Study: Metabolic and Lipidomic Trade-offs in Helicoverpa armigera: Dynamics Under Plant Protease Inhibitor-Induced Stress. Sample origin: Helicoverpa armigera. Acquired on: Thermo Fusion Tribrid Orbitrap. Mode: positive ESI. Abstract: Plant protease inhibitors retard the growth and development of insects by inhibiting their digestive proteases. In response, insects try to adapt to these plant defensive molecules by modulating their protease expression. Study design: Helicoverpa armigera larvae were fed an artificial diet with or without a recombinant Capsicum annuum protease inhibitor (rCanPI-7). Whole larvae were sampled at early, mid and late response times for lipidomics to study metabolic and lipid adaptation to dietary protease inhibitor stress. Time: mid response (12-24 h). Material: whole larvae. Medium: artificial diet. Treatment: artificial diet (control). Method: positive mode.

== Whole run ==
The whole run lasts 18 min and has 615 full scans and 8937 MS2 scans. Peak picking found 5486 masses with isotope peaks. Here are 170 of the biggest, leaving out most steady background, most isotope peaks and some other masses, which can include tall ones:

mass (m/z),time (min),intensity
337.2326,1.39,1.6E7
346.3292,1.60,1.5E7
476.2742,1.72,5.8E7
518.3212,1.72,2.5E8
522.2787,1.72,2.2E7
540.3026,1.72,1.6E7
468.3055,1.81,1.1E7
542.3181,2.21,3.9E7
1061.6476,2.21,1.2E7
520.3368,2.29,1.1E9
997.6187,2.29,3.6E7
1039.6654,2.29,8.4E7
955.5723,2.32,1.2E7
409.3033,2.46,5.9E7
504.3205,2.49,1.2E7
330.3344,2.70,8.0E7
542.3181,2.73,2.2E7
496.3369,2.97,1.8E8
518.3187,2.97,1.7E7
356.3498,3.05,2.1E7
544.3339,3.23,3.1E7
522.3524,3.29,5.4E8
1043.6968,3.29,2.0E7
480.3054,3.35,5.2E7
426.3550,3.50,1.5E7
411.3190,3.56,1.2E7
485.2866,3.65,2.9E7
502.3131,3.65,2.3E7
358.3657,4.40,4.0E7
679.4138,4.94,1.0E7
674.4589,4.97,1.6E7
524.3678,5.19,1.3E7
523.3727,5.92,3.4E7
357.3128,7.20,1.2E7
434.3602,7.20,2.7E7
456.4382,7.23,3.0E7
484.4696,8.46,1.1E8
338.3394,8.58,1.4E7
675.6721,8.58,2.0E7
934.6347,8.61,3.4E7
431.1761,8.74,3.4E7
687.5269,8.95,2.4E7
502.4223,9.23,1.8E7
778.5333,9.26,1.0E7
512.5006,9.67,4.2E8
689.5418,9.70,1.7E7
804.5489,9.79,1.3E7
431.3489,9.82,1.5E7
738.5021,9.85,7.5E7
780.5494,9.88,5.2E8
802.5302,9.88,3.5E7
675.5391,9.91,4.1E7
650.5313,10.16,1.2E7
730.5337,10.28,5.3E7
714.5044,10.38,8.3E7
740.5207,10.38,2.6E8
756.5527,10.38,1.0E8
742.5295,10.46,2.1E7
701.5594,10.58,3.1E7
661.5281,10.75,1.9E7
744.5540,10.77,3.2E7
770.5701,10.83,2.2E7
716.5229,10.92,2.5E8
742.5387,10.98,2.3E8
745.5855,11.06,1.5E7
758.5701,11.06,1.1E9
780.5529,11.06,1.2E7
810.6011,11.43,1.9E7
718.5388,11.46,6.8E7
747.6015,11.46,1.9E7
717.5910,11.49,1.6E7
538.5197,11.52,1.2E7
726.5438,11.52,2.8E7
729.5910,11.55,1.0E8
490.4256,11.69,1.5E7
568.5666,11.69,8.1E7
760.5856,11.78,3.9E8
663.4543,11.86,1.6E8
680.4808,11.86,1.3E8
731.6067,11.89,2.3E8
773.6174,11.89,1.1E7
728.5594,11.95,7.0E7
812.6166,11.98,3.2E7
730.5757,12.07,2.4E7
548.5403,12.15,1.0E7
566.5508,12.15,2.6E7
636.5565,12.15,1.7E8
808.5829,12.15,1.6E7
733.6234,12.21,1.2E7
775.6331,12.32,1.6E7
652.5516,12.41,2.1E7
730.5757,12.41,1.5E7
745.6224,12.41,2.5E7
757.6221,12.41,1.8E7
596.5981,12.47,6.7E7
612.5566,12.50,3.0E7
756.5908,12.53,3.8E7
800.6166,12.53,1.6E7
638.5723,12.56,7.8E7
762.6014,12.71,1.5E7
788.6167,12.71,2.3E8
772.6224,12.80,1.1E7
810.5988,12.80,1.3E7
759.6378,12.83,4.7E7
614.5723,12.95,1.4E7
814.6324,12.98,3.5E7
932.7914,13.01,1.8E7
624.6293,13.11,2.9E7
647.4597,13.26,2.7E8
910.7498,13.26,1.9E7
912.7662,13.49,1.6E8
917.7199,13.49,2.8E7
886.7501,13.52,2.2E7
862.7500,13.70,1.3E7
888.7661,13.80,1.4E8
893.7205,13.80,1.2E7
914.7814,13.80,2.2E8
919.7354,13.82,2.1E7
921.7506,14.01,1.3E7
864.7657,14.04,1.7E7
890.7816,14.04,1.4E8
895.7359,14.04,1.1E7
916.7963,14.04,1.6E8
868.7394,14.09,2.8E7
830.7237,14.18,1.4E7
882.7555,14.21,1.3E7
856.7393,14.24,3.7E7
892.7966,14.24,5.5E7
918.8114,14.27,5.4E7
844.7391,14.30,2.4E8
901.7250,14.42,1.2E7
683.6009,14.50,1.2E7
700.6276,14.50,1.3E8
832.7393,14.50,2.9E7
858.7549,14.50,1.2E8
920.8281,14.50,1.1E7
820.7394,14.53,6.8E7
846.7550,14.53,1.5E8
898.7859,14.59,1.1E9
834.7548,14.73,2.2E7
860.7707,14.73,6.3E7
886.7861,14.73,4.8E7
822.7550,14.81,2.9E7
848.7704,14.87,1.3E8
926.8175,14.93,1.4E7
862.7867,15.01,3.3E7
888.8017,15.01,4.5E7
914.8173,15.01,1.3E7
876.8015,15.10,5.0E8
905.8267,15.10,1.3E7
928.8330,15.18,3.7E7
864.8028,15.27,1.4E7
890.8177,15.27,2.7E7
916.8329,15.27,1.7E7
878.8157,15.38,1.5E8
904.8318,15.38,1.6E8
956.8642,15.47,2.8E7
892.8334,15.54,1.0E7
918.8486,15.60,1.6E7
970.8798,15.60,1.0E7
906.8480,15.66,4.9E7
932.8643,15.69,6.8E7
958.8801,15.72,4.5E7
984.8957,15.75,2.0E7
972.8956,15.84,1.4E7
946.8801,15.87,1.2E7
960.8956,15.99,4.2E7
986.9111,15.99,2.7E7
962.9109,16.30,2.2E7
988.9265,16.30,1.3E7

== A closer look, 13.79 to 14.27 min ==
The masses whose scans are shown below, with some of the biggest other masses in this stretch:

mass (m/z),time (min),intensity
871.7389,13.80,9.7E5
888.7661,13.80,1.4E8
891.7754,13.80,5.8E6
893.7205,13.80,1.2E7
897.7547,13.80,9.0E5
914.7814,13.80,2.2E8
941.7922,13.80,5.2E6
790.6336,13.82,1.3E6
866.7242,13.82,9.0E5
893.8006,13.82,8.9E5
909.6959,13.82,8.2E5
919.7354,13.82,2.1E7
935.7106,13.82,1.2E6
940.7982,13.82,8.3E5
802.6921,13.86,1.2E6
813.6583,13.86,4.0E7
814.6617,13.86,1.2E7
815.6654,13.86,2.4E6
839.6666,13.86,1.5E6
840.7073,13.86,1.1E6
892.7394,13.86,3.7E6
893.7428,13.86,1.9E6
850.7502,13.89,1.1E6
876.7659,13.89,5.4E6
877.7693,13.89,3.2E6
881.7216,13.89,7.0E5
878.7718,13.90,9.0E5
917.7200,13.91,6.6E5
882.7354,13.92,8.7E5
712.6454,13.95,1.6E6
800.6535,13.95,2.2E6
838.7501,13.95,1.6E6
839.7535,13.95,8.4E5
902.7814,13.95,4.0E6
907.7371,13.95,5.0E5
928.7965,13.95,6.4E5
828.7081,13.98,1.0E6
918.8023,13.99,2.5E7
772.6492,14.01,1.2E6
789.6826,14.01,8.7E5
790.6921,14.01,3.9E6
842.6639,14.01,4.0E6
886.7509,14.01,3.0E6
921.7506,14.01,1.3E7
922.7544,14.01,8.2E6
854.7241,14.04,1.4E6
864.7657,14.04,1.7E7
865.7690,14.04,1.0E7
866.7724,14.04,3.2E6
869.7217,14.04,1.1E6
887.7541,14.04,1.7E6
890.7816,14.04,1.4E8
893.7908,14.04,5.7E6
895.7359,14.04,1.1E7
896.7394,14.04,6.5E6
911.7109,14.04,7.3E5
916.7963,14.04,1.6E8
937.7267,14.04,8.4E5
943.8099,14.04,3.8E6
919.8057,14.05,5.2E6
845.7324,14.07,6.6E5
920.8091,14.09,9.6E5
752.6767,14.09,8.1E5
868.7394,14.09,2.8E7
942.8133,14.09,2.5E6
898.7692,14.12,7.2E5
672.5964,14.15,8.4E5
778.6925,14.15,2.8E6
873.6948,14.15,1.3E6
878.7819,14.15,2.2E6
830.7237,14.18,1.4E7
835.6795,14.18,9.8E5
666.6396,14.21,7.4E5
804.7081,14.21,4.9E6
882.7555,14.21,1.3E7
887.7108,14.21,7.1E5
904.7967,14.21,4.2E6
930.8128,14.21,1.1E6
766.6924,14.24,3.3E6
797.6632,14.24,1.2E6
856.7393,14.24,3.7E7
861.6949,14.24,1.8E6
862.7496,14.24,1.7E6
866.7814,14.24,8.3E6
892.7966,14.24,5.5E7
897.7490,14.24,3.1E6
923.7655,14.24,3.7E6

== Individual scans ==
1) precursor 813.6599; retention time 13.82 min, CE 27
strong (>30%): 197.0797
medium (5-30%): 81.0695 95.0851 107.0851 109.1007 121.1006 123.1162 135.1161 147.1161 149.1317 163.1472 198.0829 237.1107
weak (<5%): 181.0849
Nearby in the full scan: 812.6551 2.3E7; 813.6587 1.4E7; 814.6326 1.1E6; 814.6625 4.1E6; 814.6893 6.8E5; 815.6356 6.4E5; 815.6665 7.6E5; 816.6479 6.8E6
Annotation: Low-mass fragments fit 163.1472 C12H19+, 149.1317 C11H17+, 147.1161 C11H15+, 135.1161 C10H15+, 123.1162 C9H15+, 121.1006 C9H13+, 109.1007 C8H13+, 107.0851 C8H11+, 95.0851 C7H11+, 81.0695 C6H9+.

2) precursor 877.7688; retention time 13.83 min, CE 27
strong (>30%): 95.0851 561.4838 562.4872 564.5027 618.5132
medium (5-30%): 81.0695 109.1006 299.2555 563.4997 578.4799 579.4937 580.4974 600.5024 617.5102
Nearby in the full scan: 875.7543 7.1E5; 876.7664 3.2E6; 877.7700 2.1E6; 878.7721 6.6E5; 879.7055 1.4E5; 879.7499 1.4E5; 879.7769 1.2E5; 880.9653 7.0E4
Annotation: Composition C54H102NO7+; not identified further. The selected precursor is its M+1 isotope peak. Confidence 0.92.

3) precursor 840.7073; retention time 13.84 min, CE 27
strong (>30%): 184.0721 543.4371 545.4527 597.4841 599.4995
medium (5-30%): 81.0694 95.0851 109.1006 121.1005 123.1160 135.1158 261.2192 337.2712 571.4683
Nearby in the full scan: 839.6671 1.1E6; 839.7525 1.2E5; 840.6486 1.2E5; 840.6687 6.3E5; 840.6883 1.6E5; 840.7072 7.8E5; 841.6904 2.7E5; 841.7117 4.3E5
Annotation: Low-mass fragments fit 135.1158 C10H15+, 123.1160 C9H15+, 121.1005 C9H13+, 109.1006 C8H13+, 95.0851 C7H11+, 81.0694 C6H9+. The spectrum may be mixed.

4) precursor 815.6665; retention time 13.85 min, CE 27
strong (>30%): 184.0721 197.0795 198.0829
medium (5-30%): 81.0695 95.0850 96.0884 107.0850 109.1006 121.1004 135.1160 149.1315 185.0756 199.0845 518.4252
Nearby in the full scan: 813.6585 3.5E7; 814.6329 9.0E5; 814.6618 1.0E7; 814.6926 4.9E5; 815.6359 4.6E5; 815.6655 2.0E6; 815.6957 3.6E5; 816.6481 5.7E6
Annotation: A weak lead: PC O-38:3, C46H88NO7P, [M+NH4]+. Another ion of the same compound would help confirm this. Confidence 0.57.
Peak assignments: m/z 81.0695 C6H9+; m/z 95.0850 C7H11+; m/z 107.0850 C8H11+; m/z 109.1006 C8H13+; m/z 121.1004 C9H13+; m/z 135.1160 C10H15+; m/z 149.1315 C11H17+; m/z 184.0721 C5H15NO4P+; m/z 197.0795 C10H13O4+

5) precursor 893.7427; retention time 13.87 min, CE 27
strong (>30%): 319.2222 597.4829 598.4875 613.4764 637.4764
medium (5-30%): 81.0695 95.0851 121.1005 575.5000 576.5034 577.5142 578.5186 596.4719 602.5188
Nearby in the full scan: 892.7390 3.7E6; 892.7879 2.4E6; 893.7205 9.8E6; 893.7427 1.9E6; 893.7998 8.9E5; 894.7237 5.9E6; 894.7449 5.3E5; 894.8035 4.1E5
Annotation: Composition C57H98NO6+; not identified further. The selected precursor is its M+1 isotope peak. Confidence 0.90. The spectrum may be mixed.

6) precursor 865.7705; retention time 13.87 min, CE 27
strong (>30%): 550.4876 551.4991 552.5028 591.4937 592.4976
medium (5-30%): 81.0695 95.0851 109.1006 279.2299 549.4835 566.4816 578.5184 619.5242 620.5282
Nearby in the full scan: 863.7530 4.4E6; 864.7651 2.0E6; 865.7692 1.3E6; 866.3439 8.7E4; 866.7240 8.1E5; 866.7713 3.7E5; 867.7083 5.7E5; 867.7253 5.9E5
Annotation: Composition C53H102NO7+; not identified further. The selected precursor is its M+1 isotope peak.

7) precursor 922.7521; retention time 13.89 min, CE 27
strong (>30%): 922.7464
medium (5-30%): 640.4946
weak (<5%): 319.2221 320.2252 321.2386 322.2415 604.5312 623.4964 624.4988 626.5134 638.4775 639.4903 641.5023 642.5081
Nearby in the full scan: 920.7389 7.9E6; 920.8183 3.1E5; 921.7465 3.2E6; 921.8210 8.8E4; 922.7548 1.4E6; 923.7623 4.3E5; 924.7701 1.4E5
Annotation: Composition C57H102NaO7+; not identified further. The selected precursor is its M+1 isotope peak.

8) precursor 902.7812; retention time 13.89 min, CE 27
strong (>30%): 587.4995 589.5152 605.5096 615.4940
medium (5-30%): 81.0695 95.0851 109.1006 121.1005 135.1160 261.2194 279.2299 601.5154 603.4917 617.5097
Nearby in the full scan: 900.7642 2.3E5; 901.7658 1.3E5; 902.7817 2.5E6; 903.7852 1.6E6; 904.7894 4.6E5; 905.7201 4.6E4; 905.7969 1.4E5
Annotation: Best ion formula, uncertain: C56H104NO7+.
Peak assignments: m/z 81.0695 C6H9+; m/z 95.0851 C7H11+; m/z 109.1006 C8H13+; m/z 121.1005 C9H13+; m/z 135.1160 C10H15+; m/z 261.2194 C18H29O+; m/z 279.2299 C18H31O2+; m/z 587.4995 C38H67O4+; m/z 589.5152 C38H69O4+; m/z 601.5154 C39H69O4+; m/z 603.4917 C38H67O5+; m/z 605.5096 C38H69O5+; m/z 615.4940 C39H67O5+; m/z 617.5097 C39H69O5+

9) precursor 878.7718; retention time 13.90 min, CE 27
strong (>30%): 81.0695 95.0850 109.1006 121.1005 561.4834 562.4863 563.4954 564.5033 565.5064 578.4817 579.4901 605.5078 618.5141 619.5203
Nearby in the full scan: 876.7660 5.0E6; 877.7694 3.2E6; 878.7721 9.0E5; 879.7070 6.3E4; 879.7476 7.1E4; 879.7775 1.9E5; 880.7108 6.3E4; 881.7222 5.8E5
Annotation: Best ion formula, uncertain: C54H102NO7+. The selected precursor is its M+2 isotope peak. Confidence 0.84.

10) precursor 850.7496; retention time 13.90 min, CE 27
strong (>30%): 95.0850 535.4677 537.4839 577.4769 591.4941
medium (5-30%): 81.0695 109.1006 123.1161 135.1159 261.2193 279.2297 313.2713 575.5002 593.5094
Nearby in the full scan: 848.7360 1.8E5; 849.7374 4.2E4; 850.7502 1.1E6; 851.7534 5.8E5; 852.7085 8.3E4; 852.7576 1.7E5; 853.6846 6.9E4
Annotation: Best ion formula, uncertain: C52H100NO7+.
Peak assignments: m/z 81.0695 C6H9+; m/z 95.0850 C7H11+; m/z 109.1006 C8H13+; m/z 123.1161 C9H15+; m/z 135.1159 C10H15+; m/z 261.2193 C18H29O+; m/z 279.2297 C18H31O2+; m/z 313.2713 C19H37O3+; m/z 535.4677 C34H63O4+; m/z 537.4839 C34H65O4+; m/z 575.5002 C37H67O4+; m/z 577.4769 C36H65O5+; m/z 591.4941 C37H67O5+; m/z 593.5094 C37H69O5+

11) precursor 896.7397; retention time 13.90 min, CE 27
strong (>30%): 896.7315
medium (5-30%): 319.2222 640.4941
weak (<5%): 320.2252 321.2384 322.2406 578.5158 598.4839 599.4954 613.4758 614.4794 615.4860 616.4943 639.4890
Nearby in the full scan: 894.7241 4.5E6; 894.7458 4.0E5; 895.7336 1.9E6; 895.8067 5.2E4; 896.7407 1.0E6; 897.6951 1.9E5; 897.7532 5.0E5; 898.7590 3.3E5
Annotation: Best ion formula, uncertain: C55H100NaO7+. The selected precursor is its M+1 isotope peak.

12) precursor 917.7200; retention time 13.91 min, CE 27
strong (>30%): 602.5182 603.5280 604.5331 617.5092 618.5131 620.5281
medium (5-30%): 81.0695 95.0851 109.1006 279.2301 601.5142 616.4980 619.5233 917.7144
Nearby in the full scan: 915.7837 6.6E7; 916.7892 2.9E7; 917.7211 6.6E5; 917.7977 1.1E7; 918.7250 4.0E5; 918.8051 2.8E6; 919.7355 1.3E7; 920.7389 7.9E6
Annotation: Best ion formula, uncertain: C57H98NaO7+. The spectrum may be mixed.
Peak assignments: m/z 81.0695 C6H9+; m/z 95.0851 C7H11+; m/z 109.1006 C8H13+; m/z 917.7144 C57H98NaO7+ (precursor)

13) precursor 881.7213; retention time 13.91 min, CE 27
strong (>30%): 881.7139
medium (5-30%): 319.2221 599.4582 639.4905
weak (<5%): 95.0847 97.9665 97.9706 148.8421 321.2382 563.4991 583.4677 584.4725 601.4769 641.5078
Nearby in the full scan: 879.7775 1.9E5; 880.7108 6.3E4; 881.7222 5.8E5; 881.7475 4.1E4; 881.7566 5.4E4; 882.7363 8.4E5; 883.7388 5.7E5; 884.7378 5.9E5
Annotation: Best ion formula, uncertain: C54H98NaO7+.
Peak assignments: m/z 95.0847 C7H11+; m/z 319.2221 C18H32NaO3+; m/z 599.4582 C36H64NaO5+; m/z 639.4905 C39H68NaO5+; m/z 881.7139 C54H98NaO7+ (precursor)

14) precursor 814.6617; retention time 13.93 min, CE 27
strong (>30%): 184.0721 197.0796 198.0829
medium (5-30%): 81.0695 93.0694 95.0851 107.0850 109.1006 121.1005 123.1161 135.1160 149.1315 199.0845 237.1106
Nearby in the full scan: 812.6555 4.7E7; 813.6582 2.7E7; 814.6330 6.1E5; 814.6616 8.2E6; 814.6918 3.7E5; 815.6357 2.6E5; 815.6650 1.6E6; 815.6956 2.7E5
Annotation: Low-mass fragments fit 149.1315 C11H17+, 135.1160 C10H15+, 123.1161 C9H15+, 121.1005 C9H13+, 109.1006 C8H13+, 107.0850 C8H11+, 95.0851 C7H11+, 93.0694 C7H9+, 81.0695 C6H9+.

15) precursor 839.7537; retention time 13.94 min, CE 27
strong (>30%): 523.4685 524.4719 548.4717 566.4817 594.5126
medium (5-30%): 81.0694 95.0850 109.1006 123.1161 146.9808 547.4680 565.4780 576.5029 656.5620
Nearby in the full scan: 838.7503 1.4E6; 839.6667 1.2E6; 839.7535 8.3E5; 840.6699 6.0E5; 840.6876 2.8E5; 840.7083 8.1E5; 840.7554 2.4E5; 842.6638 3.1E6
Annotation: Composition C51H100NO7+; not identified further. The selected precursor is its M+1 isotope peak. The spectrum may be mixed.

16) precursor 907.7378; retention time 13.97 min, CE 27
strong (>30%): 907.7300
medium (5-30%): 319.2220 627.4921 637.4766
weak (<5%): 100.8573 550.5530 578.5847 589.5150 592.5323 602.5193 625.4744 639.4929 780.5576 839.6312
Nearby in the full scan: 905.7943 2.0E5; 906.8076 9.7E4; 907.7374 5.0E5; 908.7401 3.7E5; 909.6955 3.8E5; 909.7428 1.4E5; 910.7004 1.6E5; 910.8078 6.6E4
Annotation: Best ion formula, uncertain: C56H100NaO7+.
Peak assignments: m/z 319.2220 C18H32NaO3+; m/z 637.4766 C39H66NaO5+; m/z 907.7300 C56H100NaO7+ (precursor)

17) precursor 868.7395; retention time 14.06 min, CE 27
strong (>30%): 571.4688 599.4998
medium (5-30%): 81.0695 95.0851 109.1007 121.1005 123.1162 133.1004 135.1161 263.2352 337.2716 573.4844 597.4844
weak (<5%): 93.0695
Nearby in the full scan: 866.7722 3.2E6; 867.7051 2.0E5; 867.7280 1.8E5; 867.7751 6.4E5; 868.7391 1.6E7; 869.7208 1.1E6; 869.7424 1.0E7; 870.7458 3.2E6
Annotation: Lipid: TG 52:6 (C55H94O6, [M+NH4]+). Sum composition; the individual chains are not resolved.
Peak assignments: m/z 81.0695 C6H9+; m/z 93.0695 C7H9+; m/z 95.0851 C7H11+; m/z 109.1007 C8H13+; m/z 121.1005 C9H13+; m/z 123.1162 C9H15+; m/z 133.1004 C10H13+; m/z 135.1161 C10H15+; m/z 263.2352 C18H31O+; m/z 337.2716 C21H37O3+; m/z 571.4688 C37H63O4+; m/z 573.4844 C37H65O4+; m/z 597.4844 C39H65O4+; m/z 599.4998 C39H67O4+

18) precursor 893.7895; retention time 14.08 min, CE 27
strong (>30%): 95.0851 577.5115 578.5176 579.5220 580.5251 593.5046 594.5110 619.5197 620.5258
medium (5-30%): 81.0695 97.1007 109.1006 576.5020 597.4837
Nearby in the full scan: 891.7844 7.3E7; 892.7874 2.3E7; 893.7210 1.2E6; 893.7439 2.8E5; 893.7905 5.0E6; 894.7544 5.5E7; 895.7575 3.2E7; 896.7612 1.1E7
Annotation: Composition C54H105N2O7+; not identified further. Another ion of the same compound would help confirm this. Confidence 0.91.
Peak assignments: m/z 81.0695 C6H9+; m/z 95.0851 C7H11+; m/z 97.1007 C7H13+; m/z 109.1006 C8H13+; m/z 580.5251 C36H70NO4+; m/z 593.5046 C32H69N2O7+; m/z 597.4837 C34H65N2O6+; m/z 619.5197 C34H71N2O7+; m/z 620.5258 C38H70NO5+

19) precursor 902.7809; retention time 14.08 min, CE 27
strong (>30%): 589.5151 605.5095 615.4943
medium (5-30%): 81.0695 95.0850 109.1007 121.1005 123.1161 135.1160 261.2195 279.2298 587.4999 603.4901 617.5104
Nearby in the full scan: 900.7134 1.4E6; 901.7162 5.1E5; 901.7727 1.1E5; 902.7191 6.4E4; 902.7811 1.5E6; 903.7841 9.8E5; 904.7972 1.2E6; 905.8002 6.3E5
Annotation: Best ion formula, uncertain: C56H104NO7+.
Peak assignments: m/z 81.0695 C6H9+; m/z 95.0850 C7H11+; m/z 109.1007 C8H13+; m/z 121.1005 C9H13+; m/z 123.1161 C9H15+; m/z 135.1160 C10H15+; m/z 261.2195 C18H29O+; m/z 279.2298 C18H31O2+; m/z 587.4999 C38H67O4+; m/z 589.5151 C38H69O4+; m/z 605.5095 C38H69O5+; m/z 615.4943 C39H67O5+; m/z 617.5104 C39H69O5+

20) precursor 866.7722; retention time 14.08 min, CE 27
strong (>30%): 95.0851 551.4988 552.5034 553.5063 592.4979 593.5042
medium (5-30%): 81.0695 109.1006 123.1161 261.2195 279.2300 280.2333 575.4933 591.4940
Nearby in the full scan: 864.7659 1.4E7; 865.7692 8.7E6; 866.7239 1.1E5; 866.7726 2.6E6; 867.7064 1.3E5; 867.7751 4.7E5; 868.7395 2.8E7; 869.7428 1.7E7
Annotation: Composition C53H102NO7+; not identified further. The selected precursor is its M+2 isotope peak. Confidence 0.94.

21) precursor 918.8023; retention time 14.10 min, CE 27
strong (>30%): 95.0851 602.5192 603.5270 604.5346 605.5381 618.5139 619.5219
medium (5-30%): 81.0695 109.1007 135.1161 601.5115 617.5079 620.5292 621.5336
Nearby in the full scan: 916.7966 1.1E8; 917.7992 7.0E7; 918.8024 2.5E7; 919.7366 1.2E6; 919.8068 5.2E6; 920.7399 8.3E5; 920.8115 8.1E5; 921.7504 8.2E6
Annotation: Best ion formula, uncertain: C57H106NO7+. The selected precursor is its M+2 isotope peak. Confidence 0.74.

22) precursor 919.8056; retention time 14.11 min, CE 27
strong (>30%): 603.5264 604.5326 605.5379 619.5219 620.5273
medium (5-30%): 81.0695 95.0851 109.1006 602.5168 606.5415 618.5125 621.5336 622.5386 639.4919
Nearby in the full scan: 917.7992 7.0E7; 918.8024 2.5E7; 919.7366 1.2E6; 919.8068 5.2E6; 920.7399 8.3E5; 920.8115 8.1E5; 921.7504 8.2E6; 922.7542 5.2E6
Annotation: Best ion formula, uncertain: C56H107N2O7+. Another ion of the same compound would help confirm this. Confidence 0.82.
Peak assignments: m/z 81.0695 C6H9+; m/z 95.0851 C7H11+; m/z 109.1006 C8H13+; m/z 603.5264 C34H71N2O6+; m/z 606.5415 C38H72NO4+; m/z 622.5386 C38H72NO5+; m/z 639.4919 C36H67N2O7+

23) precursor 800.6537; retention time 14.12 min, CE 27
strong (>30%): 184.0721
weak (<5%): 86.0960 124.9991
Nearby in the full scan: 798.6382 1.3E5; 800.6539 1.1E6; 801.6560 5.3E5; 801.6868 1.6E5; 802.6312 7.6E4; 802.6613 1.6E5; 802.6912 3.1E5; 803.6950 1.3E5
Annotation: Probably PC O-38:2, C46H90NO7P, as [M+H]+. Confidence 0.89.
Peak assignments: m/z 184.0721 C5H15NO4P+

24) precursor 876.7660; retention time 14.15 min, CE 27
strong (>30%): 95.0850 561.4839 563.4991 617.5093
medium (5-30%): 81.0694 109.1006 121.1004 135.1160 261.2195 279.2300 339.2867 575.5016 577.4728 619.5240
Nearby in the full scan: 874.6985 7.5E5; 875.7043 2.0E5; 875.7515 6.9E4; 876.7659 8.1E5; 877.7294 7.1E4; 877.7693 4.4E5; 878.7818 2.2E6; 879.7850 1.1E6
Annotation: Best ion formula, uncertain: C54H102NO7+.
Peak assignments: m/z 81.0694 C6H9+; m/z 95.0850 C7H11+; m/z 109.1006 C8H13+; m/z 121.1004 C9H13+; m/z 135.1160 C10H15+; m/z 261.2195 C18H29O+; m/z 279.2300 C18H31O2+; m/z 339.2867 C21H39O3+; m/z 561.4839 C36H65O4+; m/z 563.4991 C36H67O4+; m/z 575.5016 C37H67O4+; m/z 617.5093 C39H69O5+; m/z 619.5240 C39H71O5+

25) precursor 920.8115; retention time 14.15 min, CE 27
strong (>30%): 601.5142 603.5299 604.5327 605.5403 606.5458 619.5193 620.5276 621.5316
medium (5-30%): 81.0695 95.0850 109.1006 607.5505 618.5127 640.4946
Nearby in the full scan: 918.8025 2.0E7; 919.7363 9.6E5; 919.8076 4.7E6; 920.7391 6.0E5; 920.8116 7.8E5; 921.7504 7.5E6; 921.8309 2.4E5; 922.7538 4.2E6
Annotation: Low-mass fragments fit 109.1006 C8H13+, 95.0850 C7H11+, 81.0695 C6H9+. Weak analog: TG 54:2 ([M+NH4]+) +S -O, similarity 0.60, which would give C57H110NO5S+.

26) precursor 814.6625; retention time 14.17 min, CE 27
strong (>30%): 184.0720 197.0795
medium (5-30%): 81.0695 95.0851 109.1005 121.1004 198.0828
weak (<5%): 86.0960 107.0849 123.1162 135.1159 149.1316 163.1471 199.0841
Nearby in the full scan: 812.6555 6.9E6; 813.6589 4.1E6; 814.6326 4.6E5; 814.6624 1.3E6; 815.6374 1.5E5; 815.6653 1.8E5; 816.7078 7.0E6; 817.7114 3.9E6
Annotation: Low-mass fragments fit 121.1004 C9H13+, 109.1005 C8H13+, 95.0851 C7H11+, 81.0695 C6H9+.

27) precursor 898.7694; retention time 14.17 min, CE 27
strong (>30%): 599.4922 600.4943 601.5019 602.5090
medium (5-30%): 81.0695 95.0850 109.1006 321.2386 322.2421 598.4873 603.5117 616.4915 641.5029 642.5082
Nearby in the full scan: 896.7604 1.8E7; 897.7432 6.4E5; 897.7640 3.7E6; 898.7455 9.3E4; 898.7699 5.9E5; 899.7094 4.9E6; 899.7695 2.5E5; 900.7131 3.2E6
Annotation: Best ion formula, uncertain: C57H102NO6+. The selected precursor is its M+2 isotope peak. Confidence 0.68.

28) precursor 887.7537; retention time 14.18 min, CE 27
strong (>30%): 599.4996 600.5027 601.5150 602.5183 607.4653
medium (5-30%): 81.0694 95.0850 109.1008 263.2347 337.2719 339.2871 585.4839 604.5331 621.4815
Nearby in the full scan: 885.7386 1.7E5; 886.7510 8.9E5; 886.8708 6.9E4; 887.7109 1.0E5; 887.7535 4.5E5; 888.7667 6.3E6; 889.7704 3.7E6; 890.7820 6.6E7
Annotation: Low-mass fragments fit 109.1008 C8H13+, 95.0850 C7H11+, 81.0694 C6H9+.

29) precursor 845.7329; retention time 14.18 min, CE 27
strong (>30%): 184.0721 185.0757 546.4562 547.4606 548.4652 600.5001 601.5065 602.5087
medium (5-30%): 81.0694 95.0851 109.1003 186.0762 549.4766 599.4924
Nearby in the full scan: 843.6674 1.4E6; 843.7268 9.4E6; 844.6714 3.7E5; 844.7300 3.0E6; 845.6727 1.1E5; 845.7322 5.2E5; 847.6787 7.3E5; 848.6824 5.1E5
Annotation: Low-mass fragments fit 109.1003 C8H13+, 95.0851 C7H11+, 81.0694 C6H9+.

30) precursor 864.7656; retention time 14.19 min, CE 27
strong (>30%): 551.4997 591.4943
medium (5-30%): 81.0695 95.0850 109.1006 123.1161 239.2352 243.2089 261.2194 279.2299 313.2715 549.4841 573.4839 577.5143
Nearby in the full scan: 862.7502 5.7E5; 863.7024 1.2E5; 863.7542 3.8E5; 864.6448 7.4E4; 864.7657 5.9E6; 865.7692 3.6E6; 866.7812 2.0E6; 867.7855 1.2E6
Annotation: Best ion formula, uncertain: C53H102NO7+.
Peak assignments: m/z 81.0695 C6H9+; m/z 95.0850 C7H11+; m/z 109.1006 C8H13+; m/z 123.1161 C9H15+; m/z 239.2352 C16H31O+; m/z 243.2089 C18H27+; m/z 261.2194 C18H29O+; m/z 279.2299 C18H31O2+; m/z 313.2715 C19H37O3+; m/z 549.4841 C35H65O4+; m/z 551.4997 C35H67O4+; m/z 577.5143 C37H69O4+; m/z 591.4943 C37H67O5+

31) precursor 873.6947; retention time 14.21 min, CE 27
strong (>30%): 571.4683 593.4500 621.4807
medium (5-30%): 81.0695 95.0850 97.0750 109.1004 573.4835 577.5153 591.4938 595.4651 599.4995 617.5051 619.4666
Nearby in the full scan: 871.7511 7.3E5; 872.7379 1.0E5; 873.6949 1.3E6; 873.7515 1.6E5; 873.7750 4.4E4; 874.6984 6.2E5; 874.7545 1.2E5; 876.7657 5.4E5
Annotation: Comes out with scan 17, and the two masses fit one molecule, C55H94O6, as [M+NH4]+ there and [M+Na]+ here. The ion is then C55H94NaO6+.
Peak assignments: m/z 81.0695 C6H9+; m/z 95.0850 C7H11+; m/z 109.1004 C8H13+; m/z 617.5051 C37H70NaO5+

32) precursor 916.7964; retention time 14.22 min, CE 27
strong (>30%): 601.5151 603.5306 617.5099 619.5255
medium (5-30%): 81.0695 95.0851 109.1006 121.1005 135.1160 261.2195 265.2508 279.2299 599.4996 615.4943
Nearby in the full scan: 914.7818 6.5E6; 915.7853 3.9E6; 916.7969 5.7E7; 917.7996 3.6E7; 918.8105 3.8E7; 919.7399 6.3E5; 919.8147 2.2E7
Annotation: Best ion formula, uncertain: C57H106NO7+.
Peak assignments: m/z 81.0695 C6H9+; m/z 95.0851 C7H11+; m/z 109.1006 C8H13+; m/z 121.1005 C9H13+; m/z 135.1160 C10H15+; m/z 261.2195 C18H29O+; m/z 265.2508 C18H33O+; m/z 279.2299 C18H31O2+; m/z 599.4996 C39H67O4+; m/z 601.5151 C39H69O4+; m/z 603.5306 C39H71O4+; m/z 615.4943 C39H67O5+; m/z 617.5099 C39H69O5+; m/z 619.5255 C39H71O5+

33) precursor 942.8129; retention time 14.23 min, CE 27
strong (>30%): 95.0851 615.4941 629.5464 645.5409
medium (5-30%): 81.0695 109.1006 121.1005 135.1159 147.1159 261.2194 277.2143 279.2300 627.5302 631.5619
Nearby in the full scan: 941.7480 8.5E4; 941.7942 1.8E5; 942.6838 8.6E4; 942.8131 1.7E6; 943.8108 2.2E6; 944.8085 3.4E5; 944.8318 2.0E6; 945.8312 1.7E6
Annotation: Best ion formula, uncertain: C59H108NO7+.
Peak assignments: m/z 81.0695 C6H9+; m/z 95.0851 C7H11+; m/z 109.1006 C8H13+; m/z 121.1005 C9H13+; m/z 135.1159 C10H15+; m/z 147.1159 C11H15+; m/z 261.2194 C18H29O+; m/z 277.2143 C18H29O2+; m/z 279.2300 C18H31O2+; m/z 615.4941 C39H67O5+; m/z 627.5302 C41H71O4+; m/z 629.5464 C41H73O4+; m/z 631.5619 C41H75O4+; m/z 645.5409 C41H73O5+

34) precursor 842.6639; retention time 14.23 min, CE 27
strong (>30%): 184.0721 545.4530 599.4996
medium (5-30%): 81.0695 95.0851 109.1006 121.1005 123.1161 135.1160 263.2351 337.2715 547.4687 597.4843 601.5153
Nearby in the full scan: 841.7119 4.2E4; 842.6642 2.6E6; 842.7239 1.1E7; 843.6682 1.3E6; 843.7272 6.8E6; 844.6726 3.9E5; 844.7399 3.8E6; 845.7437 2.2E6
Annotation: Low-mass fragments fit 135.1160 C10H15+, 123.1161 C9H15+, 121.1005 C9H13+, 109.1006 C8H13+, 95.0851 C7H11+, 81.0695 C6H9+. The spectrum may be mixed.

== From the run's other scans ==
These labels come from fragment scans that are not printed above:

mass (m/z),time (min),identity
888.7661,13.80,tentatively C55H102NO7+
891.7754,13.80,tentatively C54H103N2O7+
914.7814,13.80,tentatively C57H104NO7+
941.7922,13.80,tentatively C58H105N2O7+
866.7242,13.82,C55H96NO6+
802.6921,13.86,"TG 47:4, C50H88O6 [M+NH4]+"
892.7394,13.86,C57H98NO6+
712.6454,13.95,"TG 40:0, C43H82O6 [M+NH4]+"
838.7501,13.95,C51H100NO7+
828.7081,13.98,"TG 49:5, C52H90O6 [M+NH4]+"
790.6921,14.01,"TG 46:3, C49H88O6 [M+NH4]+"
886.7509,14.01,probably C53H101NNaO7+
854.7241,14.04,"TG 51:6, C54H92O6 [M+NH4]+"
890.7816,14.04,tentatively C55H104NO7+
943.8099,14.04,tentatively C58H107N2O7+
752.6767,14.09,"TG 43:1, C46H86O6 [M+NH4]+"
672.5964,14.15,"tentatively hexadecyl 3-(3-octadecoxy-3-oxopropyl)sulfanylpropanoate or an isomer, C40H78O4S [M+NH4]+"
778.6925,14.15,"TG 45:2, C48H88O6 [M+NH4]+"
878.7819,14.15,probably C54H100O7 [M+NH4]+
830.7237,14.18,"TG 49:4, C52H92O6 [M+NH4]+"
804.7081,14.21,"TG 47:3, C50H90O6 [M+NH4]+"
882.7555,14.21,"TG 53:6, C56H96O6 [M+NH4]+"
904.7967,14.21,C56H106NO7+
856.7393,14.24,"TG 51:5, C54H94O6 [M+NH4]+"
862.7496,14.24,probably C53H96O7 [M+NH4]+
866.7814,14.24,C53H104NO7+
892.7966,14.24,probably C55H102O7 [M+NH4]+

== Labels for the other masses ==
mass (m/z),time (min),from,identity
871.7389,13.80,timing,probably [M+H]+ of the molecule that gives 888.7661 (tentatively C55H98O7)
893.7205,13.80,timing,probably [M+Na]+ of the molecule that gives 888.7661 (tentatively C55H98O7)
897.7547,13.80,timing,probably [M+H]+ of the molecule that gives 914.7814 (tentatively C57H100O7)
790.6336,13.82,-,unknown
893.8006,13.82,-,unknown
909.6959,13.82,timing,probably [M+K]+ of the molecule that gives 888.7661 (tentatively C55H98O7)
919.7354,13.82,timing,probably [M+Na]+ of the molecule that gives 914.7814 (tentatively C57H100O7)
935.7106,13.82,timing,probably [M+K]+ of the molecule that gives 914.7814 (tentatively C57H100O7)
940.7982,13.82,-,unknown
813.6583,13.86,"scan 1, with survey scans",probably an isotope peak of 812.6553
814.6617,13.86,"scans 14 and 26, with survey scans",probably an isotope peak of 812.6553
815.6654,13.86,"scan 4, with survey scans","probably an isotope peak of 812.6553, and not the ion that its scan alone suggests"
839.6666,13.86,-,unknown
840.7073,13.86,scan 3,unknown
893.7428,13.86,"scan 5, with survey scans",probably an isotope peak of 892.7394
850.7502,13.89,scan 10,tentatively C52H100NO7+
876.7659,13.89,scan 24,tentatively C54H102NO7+
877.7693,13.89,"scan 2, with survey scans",probably an isotope peak of 876.7659
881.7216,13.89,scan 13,tentatively C54H98NaO7+
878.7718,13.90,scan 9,perhaps an isotope peak of C54H102NO7+
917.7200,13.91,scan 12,tentatively C57H98NaO7+ (the spectrum may be mixed)
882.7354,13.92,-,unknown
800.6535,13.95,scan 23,"likely PC O-38:2, C46H90NO7P [M+H]+"
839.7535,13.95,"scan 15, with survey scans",probably an isotope peak of 838.7501
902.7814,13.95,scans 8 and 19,tentatively C56H104NO7+
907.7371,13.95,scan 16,tentatively C56H100NaO7+
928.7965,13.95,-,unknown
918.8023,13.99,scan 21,perhaps an isotope peak of C57H106NO7+
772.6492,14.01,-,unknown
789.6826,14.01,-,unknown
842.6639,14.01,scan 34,unknown
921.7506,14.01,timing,probably [M+Na]+ of the molecule that gives 916.7963 (tentatively C57H102O7)
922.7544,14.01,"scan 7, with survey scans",probably an isotope peak of 921.7506
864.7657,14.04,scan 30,tentatively C53H102NO7+
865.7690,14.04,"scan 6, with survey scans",probably an isotope peak of 864.7657
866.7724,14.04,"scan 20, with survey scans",probably an isotope peak of 864.7657
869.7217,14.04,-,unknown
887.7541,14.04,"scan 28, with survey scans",probably an isotope peak of 886.7509
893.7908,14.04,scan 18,probably C54H105N2O7+
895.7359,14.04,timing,probably [M+Na]+ of the molecule that gives 890.7816 (tentatively C55H100O7)
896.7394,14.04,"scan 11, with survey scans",probably an isotope peak of 895.7359
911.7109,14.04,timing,probably [M+K]+ of the molecule that gives 890.7816 (tentatively C55H100O7)
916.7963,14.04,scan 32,"tentatively C57H106NO7+, which with 921.7506 and 937.7267 fits [M+NH4]+ of C57H102O7"
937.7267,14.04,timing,probably [M+K]+ of the molecule that gives 916.7963 (tentatively C57H102O7)
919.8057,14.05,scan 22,tentatively C56H107N2O7+
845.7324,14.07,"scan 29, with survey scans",probably an isotope peak of 842.7236
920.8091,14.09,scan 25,unknown
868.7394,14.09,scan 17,"TG 52:6, C55H94O6 [M+NH4]+"
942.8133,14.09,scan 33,tentatively C59H108NO7+
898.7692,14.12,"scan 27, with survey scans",probably an isotope peak of 894.7545
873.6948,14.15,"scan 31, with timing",probably [M+Na]+ of the molecule that gives 868.7394 (TG 52:6)
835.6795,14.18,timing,probably [M+Na]+ of the molecule that gives 830.7237 (TG 49:4)
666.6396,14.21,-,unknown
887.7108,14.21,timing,probably [M+Na]+ of the molecule that gives 882.7555 (TG 53:6)
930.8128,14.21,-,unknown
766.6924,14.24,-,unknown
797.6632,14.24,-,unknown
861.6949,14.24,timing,probably [M+Na]+ of the molecule that gives 856.7393 (TG 51:5)
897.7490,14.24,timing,probably [M+Na]+ of the molecule that gives 892.7966 (C55H102O7)
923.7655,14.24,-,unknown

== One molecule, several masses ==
- At 13.80 min, 4 masses probably come from one molecule, C57H100O7: 914.7814 [M+NH4]+, 897.7547 [M+H]+, 919.7354 [M+Na]+ and 935.7106 [M+K]+.
- At 13.80 min, 4 masses probably come from one molecule, C55H98O7: 888.7661 [M+NH4]+, 871.7389 [M+H]+, 893.7205 [M+Na]+ and 909.6959 [M+K]+.
- At 14.04 min, 3 masses probably come from one molecule, C57H102O7: 916.7963 [M+NH4]+, 921.7506 [M+Na]+ and 937.7267 [M+K]+.
- At 14.04 min, 3 masses probably come from one molecule, C55H100O7: 890.7816 [M+NH4]+, 895.7359 [M+Na]+ and 911.7109 [M+K]+.
- At 14.09 min, 2 masses probably come from one molecule, TG 52:6 (C55H94O6): 868.7394 [M+NH4]+ and 873.6948 [M+Na]+.
- At 14.18 min, 2 masses probably come from one molecule, TG 49:4 (C52H92O6): 830.7237 [M+NH4]+ and 835.6795 [M+Na]+.
- At 14.21 min, 2 masses probably come from one molecule, TG 53:6 (C56H96O6): 882.7555 [M+NH4]+ and 887.7108 [M+Na]+.
- At 14.24 min, 2 masses probably come from one molecule, TG 51:5 (C54H94O6): 856.7393 [M+NH4]+ and 861.6949 [M+Na]+.
- At 14.24 min, 2 masses probably come from one molecule, C55H102O7: 892.7966 [M+NH4]+ and 897.7490 [M+Na]+.